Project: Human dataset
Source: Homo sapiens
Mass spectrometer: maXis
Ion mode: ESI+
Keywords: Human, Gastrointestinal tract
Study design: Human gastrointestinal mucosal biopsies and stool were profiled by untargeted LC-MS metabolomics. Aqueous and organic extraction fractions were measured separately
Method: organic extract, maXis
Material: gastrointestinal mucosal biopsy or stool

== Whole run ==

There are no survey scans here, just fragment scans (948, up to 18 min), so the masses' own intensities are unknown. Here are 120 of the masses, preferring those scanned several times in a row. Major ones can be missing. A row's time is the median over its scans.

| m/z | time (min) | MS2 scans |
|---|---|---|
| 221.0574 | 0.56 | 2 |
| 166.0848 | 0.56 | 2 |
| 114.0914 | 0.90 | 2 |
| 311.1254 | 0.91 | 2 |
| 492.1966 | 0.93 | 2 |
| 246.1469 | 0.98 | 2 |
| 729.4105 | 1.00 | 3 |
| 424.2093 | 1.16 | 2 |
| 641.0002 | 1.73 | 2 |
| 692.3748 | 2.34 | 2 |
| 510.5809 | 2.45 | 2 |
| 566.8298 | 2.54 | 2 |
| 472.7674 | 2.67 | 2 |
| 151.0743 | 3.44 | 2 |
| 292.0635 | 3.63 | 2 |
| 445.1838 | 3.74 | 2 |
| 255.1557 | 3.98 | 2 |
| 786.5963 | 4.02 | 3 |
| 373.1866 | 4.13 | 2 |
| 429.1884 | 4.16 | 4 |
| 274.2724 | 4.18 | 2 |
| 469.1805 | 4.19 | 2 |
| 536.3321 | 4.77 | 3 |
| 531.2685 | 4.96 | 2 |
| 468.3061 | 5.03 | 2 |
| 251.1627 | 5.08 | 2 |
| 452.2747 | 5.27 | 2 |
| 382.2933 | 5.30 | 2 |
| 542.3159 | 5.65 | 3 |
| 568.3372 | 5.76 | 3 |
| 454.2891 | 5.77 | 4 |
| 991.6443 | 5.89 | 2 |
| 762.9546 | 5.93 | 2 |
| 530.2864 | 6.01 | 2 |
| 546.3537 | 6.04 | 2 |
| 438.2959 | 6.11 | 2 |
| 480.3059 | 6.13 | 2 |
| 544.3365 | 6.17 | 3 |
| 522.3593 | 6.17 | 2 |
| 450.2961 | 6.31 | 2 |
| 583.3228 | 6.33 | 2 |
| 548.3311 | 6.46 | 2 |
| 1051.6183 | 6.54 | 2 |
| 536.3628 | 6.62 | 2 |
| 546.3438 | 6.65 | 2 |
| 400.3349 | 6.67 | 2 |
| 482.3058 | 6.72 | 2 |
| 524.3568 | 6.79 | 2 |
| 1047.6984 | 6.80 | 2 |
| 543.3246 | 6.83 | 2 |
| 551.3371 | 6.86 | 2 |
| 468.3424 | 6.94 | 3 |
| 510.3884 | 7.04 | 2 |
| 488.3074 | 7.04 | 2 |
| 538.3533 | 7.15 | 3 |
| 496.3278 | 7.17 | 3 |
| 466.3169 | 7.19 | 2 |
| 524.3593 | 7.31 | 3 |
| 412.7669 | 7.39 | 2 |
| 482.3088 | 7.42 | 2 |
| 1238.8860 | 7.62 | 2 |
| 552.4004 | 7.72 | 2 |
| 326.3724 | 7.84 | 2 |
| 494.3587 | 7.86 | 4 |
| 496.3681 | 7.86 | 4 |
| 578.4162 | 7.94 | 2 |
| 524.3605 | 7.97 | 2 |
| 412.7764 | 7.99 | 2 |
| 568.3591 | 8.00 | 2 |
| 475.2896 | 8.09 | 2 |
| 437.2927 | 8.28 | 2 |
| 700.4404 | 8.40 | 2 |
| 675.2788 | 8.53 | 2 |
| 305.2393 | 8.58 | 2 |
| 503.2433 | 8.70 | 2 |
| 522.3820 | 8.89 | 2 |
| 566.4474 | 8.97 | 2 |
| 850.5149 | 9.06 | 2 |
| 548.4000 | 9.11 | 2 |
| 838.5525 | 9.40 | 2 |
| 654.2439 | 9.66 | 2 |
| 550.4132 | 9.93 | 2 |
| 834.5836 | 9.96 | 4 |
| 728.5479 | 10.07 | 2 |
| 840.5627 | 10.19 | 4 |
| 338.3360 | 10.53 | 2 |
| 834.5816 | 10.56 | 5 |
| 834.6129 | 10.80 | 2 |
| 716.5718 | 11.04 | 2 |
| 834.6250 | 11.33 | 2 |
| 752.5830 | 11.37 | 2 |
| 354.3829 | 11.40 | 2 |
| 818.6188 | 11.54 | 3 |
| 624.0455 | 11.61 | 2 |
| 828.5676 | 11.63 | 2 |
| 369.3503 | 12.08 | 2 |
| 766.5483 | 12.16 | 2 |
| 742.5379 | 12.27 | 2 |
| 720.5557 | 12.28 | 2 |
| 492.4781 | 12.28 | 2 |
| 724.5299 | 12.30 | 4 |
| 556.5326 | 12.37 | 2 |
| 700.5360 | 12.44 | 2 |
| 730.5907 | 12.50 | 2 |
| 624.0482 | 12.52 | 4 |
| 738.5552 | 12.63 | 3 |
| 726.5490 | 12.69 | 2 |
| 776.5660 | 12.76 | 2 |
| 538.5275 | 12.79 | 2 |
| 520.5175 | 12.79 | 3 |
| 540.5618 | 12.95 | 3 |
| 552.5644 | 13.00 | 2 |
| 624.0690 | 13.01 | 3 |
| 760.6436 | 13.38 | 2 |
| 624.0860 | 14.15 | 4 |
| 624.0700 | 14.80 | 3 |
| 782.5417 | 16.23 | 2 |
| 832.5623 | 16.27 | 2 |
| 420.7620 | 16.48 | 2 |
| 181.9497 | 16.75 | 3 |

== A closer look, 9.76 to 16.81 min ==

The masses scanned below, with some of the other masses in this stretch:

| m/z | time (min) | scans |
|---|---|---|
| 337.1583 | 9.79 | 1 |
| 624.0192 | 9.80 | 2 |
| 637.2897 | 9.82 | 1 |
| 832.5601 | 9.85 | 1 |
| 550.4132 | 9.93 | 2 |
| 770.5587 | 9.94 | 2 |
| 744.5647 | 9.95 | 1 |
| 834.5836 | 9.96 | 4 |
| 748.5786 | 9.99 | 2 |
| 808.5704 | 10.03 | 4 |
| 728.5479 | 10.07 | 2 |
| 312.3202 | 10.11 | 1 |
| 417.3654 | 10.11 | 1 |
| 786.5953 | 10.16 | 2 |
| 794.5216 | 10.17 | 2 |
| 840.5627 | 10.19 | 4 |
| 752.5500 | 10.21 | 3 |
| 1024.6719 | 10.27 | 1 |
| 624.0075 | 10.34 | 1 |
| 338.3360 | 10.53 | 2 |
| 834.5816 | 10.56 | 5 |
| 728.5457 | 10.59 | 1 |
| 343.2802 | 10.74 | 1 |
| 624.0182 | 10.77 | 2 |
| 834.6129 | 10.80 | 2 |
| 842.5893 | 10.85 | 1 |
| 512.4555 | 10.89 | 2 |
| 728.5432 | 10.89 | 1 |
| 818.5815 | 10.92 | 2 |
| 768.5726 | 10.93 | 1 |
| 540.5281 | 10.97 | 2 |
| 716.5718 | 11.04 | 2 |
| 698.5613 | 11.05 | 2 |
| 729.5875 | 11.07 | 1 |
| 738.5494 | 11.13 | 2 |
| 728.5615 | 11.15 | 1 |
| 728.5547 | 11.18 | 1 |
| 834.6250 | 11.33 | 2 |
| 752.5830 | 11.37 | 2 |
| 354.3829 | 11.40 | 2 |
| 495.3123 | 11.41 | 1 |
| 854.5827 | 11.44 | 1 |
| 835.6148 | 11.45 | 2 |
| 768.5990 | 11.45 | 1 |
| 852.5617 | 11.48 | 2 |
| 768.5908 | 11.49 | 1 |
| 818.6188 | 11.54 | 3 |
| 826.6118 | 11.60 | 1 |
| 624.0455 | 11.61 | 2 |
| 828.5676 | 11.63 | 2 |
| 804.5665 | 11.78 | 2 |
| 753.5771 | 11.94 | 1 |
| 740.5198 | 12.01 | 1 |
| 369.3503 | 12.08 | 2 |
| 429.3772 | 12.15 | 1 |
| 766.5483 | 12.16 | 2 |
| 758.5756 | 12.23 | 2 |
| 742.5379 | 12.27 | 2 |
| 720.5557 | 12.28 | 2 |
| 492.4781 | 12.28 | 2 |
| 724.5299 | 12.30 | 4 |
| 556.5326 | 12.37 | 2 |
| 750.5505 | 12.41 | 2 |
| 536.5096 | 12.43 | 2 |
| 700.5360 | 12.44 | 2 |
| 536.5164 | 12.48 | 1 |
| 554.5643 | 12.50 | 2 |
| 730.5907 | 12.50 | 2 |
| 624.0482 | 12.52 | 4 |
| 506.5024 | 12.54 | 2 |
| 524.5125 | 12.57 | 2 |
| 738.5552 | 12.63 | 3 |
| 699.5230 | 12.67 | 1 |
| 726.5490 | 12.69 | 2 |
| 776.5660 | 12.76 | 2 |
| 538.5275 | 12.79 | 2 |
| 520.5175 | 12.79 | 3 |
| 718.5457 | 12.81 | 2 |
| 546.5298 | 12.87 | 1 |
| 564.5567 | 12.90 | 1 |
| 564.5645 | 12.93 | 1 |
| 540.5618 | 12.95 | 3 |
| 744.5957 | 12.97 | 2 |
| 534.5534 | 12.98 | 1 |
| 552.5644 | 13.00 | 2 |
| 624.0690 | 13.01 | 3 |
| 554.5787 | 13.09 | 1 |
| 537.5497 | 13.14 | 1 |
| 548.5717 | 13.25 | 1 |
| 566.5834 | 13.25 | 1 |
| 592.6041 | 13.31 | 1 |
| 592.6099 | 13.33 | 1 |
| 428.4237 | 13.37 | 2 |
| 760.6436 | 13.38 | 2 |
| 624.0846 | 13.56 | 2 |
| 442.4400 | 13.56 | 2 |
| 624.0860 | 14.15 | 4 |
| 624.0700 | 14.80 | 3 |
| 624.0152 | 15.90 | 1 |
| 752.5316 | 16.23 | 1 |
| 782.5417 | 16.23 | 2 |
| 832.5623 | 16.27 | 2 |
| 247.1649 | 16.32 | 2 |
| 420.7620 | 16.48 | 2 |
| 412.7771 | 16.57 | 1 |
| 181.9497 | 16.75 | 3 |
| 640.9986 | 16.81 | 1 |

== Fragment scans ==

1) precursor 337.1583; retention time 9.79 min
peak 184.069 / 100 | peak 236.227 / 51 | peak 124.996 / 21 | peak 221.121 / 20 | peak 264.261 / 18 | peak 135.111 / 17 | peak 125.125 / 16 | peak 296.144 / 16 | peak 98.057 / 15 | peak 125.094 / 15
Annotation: Small ions: 135.111 C5H15N2O2+. No formula scored well. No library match.

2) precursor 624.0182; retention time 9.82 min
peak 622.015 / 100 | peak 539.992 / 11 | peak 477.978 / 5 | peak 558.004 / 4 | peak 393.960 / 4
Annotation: Likely inorganic or metal-containing ion.

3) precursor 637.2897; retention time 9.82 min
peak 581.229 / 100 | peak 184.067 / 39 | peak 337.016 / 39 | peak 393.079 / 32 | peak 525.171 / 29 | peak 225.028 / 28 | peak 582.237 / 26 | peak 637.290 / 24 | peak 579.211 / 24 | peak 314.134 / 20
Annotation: Precursor loses C4H8 to 581.229. No formula scored well. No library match.

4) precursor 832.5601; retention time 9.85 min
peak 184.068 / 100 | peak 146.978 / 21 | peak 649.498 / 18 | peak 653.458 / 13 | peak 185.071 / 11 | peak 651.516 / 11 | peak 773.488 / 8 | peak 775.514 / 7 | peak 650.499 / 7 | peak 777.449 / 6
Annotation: Best ion formula, uncertain: C44H83NO11P+. This scan alone may not settle the call.

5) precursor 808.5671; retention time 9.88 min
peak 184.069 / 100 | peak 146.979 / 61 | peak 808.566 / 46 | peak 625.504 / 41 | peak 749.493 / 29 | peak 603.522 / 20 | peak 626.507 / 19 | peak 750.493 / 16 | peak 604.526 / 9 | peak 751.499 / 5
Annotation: Best ion formula, uncertain: C42H83NO11P+. This scan alone may not settle the call.
Fragment ions: 146.979 C3HNO6+•; 749.493 C39H74O11P+ loss of C3H9N; 808.566 precursor
Structure candidates, most likely first: CCCCCCCCCCCCCCCC(=O)OCC(COP(=O)([O-])OCC[N+](C)(C)C)OC(=O)CCCCCCCC1OOC(CCCCCCCC)O1 as [M+H]+, p=0.29; CCCCCCCCCCCCCCCC(=O)OCC(COP(=O)(O)OCC[N+](C)(C)C)OC(=O)CCCCCCCC1OOOC1CCCCCCCC as [M]+, p=0.03; not listed, p=0.68

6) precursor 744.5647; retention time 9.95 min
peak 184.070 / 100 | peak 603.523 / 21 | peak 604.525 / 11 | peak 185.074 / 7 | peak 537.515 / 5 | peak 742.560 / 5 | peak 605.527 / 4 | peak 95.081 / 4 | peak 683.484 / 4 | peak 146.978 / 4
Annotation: Tentatively the lipid SM 35:4;O3 (C40H75N2O7P, [M+NH4]+).

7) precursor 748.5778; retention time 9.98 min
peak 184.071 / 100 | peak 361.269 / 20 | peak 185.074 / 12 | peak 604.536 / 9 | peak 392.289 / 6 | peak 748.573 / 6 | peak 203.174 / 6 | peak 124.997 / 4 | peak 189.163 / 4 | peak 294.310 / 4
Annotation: [M+H]+ of PC 33:0, C41H82NO8P (rule-based lipid annotation).
Fragment ions: 361.269 C23H37O3+; 392.289 C20H43NO4P+; 604.536 C35H75NO4P+ loss of C6H8O4; 748.573 precursor

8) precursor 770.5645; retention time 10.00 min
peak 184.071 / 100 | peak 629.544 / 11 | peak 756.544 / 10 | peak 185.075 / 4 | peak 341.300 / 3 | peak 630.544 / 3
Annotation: Comes out with scan 7, and the two masses fit one molecule, C41H82NO8P, as [M+H]+ there and [M+Na]+ here. Going by this scan only: Ion formula C43H81NO8P+; adduct and structure open. Likely class: Glycerophospholipids.
Fragment ions: 629.544 C41H73O4+ loss of C2H8NO4P; 756.544 C42H79NO8P+ loss of CH2

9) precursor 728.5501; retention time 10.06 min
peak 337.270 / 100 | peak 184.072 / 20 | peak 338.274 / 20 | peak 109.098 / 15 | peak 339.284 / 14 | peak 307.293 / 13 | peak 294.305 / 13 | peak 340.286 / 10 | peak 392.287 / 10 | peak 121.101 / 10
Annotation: Ion formula C41H79NO7P+; adduct and structure open. Likely class: Glycerophospholipids. This scan alone may not settle the call.
Fragment ions: 121.101 C9H13+; 337.270 C21H37O3+; 392.287 C24H40O4+•

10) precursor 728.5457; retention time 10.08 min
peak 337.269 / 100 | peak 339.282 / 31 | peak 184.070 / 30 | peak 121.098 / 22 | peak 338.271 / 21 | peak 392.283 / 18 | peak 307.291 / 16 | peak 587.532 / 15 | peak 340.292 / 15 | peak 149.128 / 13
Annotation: No formula scored well. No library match.

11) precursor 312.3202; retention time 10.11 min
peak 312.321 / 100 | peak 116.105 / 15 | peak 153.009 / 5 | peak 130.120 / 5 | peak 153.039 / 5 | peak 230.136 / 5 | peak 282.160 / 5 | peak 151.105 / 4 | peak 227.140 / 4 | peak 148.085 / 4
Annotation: No formula scored well. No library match.

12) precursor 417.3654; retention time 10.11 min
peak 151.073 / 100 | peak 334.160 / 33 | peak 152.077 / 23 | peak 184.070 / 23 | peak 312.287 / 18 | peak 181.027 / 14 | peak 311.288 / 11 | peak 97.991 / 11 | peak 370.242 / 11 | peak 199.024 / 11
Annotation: No formula scored well. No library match.

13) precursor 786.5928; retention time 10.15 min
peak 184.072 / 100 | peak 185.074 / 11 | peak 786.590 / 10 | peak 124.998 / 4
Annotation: Ion formula C44H85NO8P+; adduct and structure open. Likely class: Glycerophospholipids.
Fragment ions: 124.998 C2H6O4P+; 786.590 precursor

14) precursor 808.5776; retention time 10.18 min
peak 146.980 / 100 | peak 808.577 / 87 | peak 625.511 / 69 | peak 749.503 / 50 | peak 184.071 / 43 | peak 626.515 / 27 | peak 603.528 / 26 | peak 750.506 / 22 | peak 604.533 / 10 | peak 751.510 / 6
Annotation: Ion formula C44H84NNaO8P+; adduct and structure open. Likely class: Glycerophospholipids.
Fragment ions: 146.980 C2H5NaO4P+; 749.503 C41H75NaO8P+ loss of C3H9N; 808.577 precursor

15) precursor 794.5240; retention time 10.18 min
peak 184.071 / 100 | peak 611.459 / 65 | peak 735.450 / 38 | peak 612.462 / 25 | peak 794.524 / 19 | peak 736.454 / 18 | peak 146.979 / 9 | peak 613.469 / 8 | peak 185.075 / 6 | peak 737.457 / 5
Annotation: Best ion formula, uncertain: C42H78NNaO9P+. This scan alone may not settle the call.
Fragment ions: 735.450 C39H69NaO9P+ loss of C3H9N; 794.524 precursor

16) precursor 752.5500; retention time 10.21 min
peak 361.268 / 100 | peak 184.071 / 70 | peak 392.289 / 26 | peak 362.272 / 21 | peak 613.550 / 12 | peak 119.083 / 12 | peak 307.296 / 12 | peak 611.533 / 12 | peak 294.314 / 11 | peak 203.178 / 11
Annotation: Ion formula C43H79NO7P+; adduct and structure open. Likely class: Glycerophospholipids. This scan alone may not settle the call.
Fragment ions: 203.178 C15H23+; 294.314 C20H40N+; 307.296 C21H39O+; 392.289 C20H43NO4P+; 611.533 C41H71O3+ loss of C2H8NO4P; 613.550 C41H73O3+ loss of C2H6NO4P

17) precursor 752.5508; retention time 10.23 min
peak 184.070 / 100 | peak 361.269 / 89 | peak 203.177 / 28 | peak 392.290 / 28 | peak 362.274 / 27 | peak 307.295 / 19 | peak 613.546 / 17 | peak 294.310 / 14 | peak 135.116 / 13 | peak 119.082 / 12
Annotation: Ion formula C43H79NO7P+; adduct and structure open. Likely class: Glycerophospholipids. This scan alone may not settle the call.
Fragment ions: 135.116 C10H15+; 203.177 C15H23+; 361.269 C23H37O3+

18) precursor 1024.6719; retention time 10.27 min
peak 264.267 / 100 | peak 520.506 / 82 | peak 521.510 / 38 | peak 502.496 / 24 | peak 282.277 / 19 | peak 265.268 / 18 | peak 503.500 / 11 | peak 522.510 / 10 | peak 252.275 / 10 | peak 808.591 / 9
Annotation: C52H98NO18+; most likely C52H97NO18 as [M+H]+. No structure assigned. Likely class: Sphingolipids.
Fragment ions: 264.267 C18H34N+; 282.277 C18H36NO+; 502.496 C34H64NO+
Structure candidates for C52H97NO18 [M+H]+, most likely first: CCCCCCCCCCCCCC=CC(O)C(COC1OC(CO)C(OC2OC(CO)C(OC3OC(CO)C(O)C(O)C3O)C(O)C2O)C(O)C1O)NC(=O)CCCCCCCCCCCCCCC, p=0.20; iGb3Cer d18:1/16:0, CCCCCCCCCCCCCC=CC(O)C(COC1OC(CO)C(OC2OC(CO)C(O)C(OC3OC(CO)C(O)C(O)C3O)C2O)C(O)C1O)NC(=O)CCCCCCCCCCCCCCC, p=0.10; CCCCCCCCCCCCCC=CC(O)C(COC1OC(COC2OC(COC3OC(CO)C(O)C(O)C3O)C(O)C(O)C2O)C(O)C(O)C1O)NC(=O)CCCCCCCCCCCCCCC, p=0.06; not listed, p=0.64

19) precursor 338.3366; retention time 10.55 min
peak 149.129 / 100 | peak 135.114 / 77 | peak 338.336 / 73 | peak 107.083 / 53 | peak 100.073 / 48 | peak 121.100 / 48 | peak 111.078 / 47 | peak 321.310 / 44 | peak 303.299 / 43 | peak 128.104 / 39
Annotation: Precursor loses NH3 to 321.310, H2O + NH3 to 303.299. No formula scored well. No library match.

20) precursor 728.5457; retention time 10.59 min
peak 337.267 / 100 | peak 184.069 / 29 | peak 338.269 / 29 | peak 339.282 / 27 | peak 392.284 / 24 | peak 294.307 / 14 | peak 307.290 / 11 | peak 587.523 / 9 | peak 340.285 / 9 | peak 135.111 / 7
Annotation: Small ions: 135.111 C5H15N2O2+. No formula scored well. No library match.

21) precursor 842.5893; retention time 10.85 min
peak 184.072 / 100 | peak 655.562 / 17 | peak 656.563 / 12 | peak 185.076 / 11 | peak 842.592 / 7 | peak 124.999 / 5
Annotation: C46H85NO10P+; most likely C46H84NO10P as [M+H]+. No structure assigned.
Fragment ions: 124.999 C2H6O4P+; 655.562 C43H75O4+ loss of C3H10NO6P; 842.592 precursor

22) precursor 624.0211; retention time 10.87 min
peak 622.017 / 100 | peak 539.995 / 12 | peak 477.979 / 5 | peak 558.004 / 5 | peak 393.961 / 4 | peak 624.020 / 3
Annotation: Likely inorganic or metal-containing ion. This scan alone may not settle the call.

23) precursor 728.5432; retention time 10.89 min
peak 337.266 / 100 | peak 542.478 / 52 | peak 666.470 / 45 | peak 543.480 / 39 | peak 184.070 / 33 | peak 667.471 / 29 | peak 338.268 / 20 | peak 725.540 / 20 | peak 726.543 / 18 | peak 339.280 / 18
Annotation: No formula scored well. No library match.

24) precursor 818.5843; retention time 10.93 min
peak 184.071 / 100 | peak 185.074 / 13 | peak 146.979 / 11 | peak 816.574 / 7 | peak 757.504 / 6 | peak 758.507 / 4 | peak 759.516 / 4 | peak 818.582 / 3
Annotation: Probably PC 36:2;O2, C44H84NO10P, as [M+H]+. This scan alone may not settle the call.
Fragment ions: 146.979 C3HNO6+•

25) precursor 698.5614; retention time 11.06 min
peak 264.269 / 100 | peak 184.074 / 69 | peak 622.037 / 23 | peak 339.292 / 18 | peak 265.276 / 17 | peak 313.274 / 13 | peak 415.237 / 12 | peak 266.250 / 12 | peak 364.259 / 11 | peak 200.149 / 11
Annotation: No formula scored well. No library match.

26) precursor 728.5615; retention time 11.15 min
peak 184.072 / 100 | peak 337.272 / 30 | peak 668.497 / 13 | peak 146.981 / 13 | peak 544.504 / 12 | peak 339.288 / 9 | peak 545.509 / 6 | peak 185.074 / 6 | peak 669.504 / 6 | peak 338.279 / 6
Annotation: C41H79NO7P+; most likely C41H78NO7P as [M+H]+. No structure assigned. Likely class: Glycerophospholipids. This scan alone may not settle the call.
Fragment ions: 337.272 C21H37O3+; 339.288 C21H39O3+; 544.504 C36H66NO2+ loss of C5H13O5P; 668.497 C38H71NO6P+ loss of C3H8O

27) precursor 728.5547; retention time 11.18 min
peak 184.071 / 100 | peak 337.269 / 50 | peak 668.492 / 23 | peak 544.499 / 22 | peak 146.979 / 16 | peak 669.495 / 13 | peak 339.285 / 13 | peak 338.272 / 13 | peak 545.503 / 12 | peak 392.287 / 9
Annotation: Ion formula C41H79NO7P+; adduct and structure open. Likely class: Glycerophospholipids.

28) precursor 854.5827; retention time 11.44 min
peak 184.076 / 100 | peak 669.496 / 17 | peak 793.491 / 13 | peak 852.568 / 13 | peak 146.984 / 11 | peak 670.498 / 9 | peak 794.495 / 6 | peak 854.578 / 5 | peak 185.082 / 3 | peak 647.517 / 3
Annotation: Best ion formula, uncertain: C45H86NNaO10P+. Another ion of the same compound would help confirm this.

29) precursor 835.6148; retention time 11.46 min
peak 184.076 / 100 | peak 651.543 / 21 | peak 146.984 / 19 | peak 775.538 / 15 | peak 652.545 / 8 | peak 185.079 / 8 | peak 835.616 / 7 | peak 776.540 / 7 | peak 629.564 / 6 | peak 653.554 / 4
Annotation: Best ion formula, uncertain: C44H88N2O10P+. Another ion of the same compound would help confirm this.
Fragment ions: 146.984 C4H4O4P+; 835.616 precursor

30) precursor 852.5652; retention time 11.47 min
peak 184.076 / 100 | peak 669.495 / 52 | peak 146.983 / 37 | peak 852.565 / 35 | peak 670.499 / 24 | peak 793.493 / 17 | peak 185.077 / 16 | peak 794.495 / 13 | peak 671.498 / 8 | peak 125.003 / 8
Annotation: Best ion formula, uncertain: C45H84NNaO10P+.
Fragment ions: 146.983 C4H4O4P+; 793.493 C42H75NaO10P+ loss of C3H9N; 794.495 C41H74NNaO10P+ loss of C4H10; 852.565 precursor

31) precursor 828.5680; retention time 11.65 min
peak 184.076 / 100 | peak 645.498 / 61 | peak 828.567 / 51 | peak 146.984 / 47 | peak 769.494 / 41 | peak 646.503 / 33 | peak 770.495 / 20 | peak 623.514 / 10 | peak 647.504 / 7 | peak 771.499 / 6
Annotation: Best ion formula, uncertain: C43H84NNaO10P+. Another ion of the same compound would help confirm this.
Fragment ions: 146.984 C4H4O4P+; 769.494 C40H75NaO10P+ loss of C3H9N; 828.567 precursor

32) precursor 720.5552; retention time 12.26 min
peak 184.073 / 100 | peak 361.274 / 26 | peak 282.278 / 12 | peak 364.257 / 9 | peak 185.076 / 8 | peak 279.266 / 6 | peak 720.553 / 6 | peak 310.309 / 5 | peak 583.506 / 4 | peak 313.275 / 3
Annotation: Lipid: PC 31:0 (C39H78NO8P, [M+H]+). Only the total of carbons and double bonds is known.
Fragment ions: 279.266 C19H35O+; 282.278 C18H36NO+; 310.309 C20H40NO+; 364.257 C18H39NO4P+; 720.553 precursor

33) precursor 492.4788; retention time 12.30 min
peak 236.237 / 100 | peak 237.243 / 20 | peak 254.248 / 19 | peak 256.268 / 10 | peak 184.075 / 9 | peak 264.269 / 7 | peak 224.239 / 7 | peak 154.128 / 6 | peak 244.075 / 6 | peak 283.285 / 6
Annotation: Ion formula C32H62NO2+; adduct and structure open. This scan alone may not settle the call.
Fragment ions: 236.237 C16H30N+; 254.248 C16H32NO+; 264.269 C18H34N+

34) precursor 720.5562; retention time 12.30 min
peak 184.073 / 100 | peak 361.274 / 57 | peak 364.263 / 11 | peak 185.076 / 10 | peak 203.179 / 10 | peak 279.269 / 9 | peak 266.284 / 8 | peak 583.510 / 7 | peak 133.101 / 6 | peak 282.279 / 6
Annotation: Probably PC 31:0, C39H78NO8P, as [M+H]+. This scan alone may not settle the call.
Fragment ions: 133.101 C10H13+; 203.179 C15H23+; 266.284 C18H36N+; 282.279 C18H36NO+; 364.263 C25H34NO+

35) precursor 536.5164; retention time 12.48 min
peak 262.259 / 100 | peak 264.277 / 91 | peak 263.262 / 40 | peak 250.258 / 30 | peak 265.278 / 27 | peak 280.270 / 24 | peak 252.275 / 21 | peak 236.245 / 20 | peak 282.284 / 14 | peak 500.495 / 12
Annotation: Precursor loses 2 H2O to 500.495. No formula scored well. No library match.

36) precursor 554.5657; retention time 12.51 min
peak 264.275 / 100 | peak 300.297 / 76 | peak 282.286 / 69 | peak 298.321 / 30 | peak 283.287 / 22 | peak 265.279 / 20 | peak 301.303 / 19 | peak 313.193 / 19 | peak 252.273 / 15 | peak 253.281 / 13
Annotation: No formula scored well. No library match.

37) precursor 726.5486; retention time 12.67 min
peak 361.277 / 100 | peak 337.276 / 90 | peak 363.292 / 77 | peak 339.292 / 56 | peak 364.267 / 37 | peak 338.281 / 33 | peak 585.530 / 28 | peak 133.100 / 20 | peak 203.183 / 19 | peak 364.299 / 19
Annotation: Best ion formula, uncertain: C41H76NO9+. This scan alone may not settle the call.
Fragment ions: 133.100 C10H13+; 337.276 C24H35N+•; 339.292 C24H37N+•; 361.277 C26H35N+•; 363.292 C26H37N+•; 364.267 C18H38NO6+; 364.299 C26H38N+

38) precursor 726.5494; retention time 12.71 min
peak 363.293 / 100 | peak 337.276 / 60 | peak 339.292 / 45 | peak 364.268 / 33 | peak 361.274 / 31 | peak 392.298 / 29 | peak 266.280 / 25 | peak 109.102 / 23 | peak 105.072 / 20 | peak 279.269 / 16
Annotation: Best ion formula, uncertain: C41H76NO9+.
Fragment ions: 109.102 C8H13+; 337.276 C24H35N+•; 339.292 C24H37N+•; 361.274 C26H35N+•; 364.268 C18H38NO6+; 392.298 C20H42NO6+

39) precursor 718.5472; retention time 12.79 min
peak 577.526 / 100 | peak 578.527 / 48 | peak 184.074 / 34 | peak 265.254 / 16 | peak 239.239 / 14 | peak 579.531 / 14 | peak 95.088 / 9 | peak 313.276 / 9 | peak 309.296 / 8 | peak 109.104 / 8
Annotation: Precursor loses C2H8NO4P to 577.526. No formula scored well. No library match.

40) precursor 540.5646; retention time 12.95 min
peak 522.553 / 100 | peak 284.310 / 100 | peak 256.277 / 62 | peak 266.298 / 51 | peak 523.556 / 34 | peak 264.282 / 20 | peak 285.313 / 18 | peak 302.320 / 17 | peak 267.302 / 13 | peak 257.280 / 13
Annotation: Best ion formula, uncertain: C35H74NO2+.

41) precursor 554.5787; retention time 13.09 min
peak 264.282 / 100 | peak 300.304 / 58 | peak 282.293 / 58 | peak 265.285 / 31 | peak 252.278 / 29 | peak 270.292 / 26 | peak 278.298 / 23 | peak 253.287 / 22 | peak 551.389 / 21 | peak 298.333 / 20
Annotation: No formula scored well. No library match.

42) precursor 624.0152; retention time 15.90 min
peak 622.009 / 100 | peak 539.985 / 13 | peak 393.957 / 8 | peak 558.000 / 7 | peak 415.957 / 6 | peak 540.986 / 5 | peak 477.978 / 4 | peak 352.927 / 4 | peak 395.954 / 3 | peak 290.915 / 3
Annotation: Likely inorganic or metal-containing ion.

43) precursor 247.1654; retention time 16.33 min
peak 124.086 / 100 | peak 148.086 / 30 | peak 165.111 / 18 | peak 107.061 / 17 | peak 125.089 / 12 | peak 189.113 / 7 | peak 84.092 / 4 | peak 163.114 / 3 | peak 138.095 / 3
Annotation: Best ion formula, uncertain: C12H19N6+.
Fragment ions: 107.061 C6H7N2+ loss of C6H12N4; 124.086 C6H10N3+ loss of C6H9N3; 148.086 C8H10N3+ loss of C4H9N3; 189.113 C10H13N4+ loss of C2H6N2

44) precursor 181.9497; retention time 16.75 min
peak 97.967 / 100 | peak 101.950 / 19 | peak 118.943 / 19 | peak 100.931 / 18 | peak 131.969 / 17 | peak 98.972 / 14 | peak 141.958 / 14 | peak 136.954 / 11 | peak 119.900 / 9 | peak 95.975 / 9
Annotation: Likely inorganic or metal-containing ion.

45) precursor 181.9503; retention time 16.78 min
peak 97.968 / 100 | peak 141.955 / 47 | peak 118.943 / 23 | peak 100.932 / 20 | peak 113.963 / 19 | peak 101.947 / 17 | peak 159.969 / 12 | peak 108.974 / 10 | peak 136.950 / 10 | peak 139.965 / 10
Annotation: Likely inorganic or metal-containing ion.

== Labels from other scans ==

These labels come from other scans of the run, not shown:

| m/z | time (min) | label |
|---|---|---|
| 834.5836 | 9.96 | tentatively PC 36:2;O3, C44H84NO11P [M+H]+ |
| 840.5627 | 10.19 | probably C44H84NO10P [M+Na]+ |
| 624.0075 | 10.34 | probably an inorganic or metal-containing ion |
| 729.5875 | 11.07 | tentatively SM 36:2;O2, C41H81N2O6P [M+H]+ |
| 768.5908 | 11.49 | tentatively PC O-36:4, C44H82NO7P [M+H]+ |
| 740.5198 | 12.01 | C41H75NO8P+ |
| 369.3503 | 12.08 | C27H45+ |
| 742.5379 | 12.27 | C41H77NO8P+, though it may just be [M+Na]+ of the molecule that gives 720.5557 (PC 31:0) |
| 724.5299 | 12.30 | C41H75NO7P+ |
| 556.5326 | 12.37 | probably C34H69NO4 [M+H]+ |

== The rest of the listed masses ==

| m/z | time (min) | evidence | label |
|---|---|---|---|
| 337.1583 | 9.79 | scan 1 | unlabelled |
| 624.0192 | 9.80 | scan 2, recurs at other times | probably an inorganic or metal-containing ion (perhaps background, or a peak's tail) |
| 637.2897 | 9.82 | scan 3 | unlabelled |
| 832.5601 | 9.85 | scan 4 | tentatively C44H83NO11P+ |
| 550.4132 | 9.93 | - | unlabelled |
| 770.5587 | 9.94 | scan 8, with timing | C43H81NO8P+, though it may just be [M+Na]+ of the molecule that gives 748.5786 (PC 33:0) |
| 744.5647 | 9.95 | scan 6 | tentatively SM 35:4;O3, C40H75N2O7P [M+NH4]+ |
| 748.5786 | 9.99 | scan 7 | PC 33:0, C41H82NO8P [M+H]+ |
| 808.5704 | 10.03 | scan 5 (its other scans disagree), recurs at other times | tentatively C42H83NO11P+ (perhaps background, or a peak's tail) |
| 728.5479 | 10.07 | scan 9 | probably C41H79NO7P+ |
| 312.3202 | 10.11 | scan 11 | unlabelled |
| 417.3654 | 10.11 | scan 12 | unlabelled |
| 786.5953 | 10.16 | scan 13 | C44H85NO8P+ |
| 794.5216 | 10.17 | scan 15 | tentatively C42H78NNaO9P+ |
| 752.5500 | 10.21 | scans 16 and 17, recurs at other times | probably C43H79NO7P+ (perhaps background, or a peak's tail) |
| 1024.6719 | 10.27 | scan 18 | probably C52H97NO18 [M+H]+ |
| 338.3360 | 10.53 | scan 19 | unlabelled |
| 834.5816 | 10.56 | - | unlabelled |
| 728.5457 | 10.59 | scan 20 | unlabelled |
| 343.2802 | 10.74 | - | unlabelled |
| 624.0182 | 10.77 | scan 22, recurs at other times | probably an inorganic or metal-containing ion (perhaps background, or a peak's tail) |
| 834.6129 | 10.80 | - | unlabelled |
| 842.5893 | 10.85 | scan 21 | probably C46H84NO10P [M+H]+ |
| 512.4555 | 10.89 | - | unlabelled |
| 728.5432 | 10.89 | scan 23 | unlabelled |
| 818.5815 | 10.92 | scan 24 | likely PC 36:2;O2, C44H84NO10P [M+H]+ |
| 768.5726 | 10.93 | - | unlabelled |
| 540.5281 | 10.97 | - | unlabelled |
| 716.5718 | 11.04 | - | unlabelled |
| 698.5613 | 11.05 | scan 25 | unlabelled |
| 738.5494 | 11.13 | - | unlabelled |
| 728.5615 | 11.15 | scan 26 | probably C41H78NO7P [M+H]+ |
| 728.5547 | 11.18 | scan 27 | C41H79NO7P+ |
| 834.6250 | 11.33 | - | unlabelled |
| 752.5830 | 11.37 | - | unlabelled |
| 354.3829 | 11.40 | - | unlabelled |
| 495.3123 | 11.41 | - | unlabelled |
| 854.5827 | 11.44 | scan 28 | tentatively C45H86NNaO10P+ |
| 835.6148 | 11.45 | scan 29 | tentatively C44H88N2O10P+ |
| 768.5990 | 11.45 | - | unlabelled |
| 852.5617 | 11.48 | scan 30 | tentatively C45H84NNaO10P+ |
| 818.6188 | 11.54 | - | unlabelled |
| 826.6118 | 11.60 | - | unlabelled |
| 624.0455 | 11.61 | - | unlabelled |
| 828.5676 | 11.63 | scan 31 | tentatively C43H84NNaO10P+ |
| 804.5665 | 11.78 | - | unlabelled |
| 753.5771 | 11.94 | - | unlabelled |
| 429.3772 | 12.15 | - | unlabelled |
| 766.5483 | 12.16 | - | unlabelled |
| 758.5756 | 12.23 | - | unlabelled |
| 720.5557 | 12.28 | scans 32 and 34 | PC 31:0, C39H78NO8P [M+H]+ |
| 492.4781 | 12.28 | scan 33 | probably C32H62NO2+ |
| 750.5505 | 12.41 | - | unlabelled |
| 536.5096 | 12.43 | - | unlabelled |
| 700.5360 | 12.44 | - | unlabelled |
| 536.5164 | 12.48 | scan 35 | unlabelled |
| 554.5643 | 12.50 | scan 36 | unlabelled |
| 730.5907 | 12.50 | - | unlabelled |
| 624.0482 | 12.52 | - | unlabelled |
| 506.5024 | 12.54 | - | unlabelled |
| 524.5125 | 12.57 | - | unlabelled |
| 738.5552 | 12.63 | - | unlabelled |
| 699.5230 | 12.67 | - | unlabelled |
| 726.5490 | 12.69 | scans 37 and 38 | tentatively C41H76NO9+ |
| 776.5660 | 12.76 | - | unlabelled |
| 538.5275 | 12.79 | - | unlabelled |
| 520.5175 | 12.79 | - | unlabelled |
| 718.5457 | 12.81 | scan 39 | unlabelled |
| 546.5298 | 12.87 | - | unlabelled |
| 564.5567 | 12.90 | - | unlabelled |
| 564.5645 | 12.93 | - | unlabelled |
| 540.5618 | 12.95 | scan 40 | tentatively C35H74NO2+ |
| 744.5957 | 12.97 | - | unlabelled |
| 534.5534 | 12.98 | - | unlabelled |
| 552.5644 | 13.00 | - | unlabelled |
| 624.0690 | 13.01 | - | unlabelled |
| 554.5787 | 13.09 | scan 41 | unlabelled |
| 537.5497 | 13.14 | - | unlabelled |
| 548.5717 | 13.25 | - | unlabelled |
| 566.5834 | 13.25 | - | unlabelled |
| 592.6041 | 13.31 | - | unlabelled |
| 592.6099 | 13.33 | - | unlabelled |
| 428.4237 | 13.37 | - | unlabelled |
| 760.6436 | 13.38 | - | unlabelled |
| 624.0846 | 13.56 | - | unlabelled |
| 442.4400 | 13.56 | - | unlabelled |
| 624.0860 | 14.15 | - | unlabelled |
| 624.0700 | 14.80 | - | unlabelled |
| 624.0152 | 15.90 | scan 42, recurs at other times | probably an inorganic or metal-containing ion (perhaps background, or a peak's tail) |
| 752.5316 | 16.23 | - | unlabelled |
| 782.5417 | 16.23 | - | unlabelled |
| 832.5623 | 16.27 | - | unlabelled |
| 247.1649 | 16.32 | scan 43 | tentatively C12H19N6+ |
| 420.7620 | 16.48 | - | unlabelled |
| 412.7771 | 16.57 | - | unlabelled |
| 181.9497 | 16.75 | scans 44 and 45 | probably an inorganic or metal-containing ion |
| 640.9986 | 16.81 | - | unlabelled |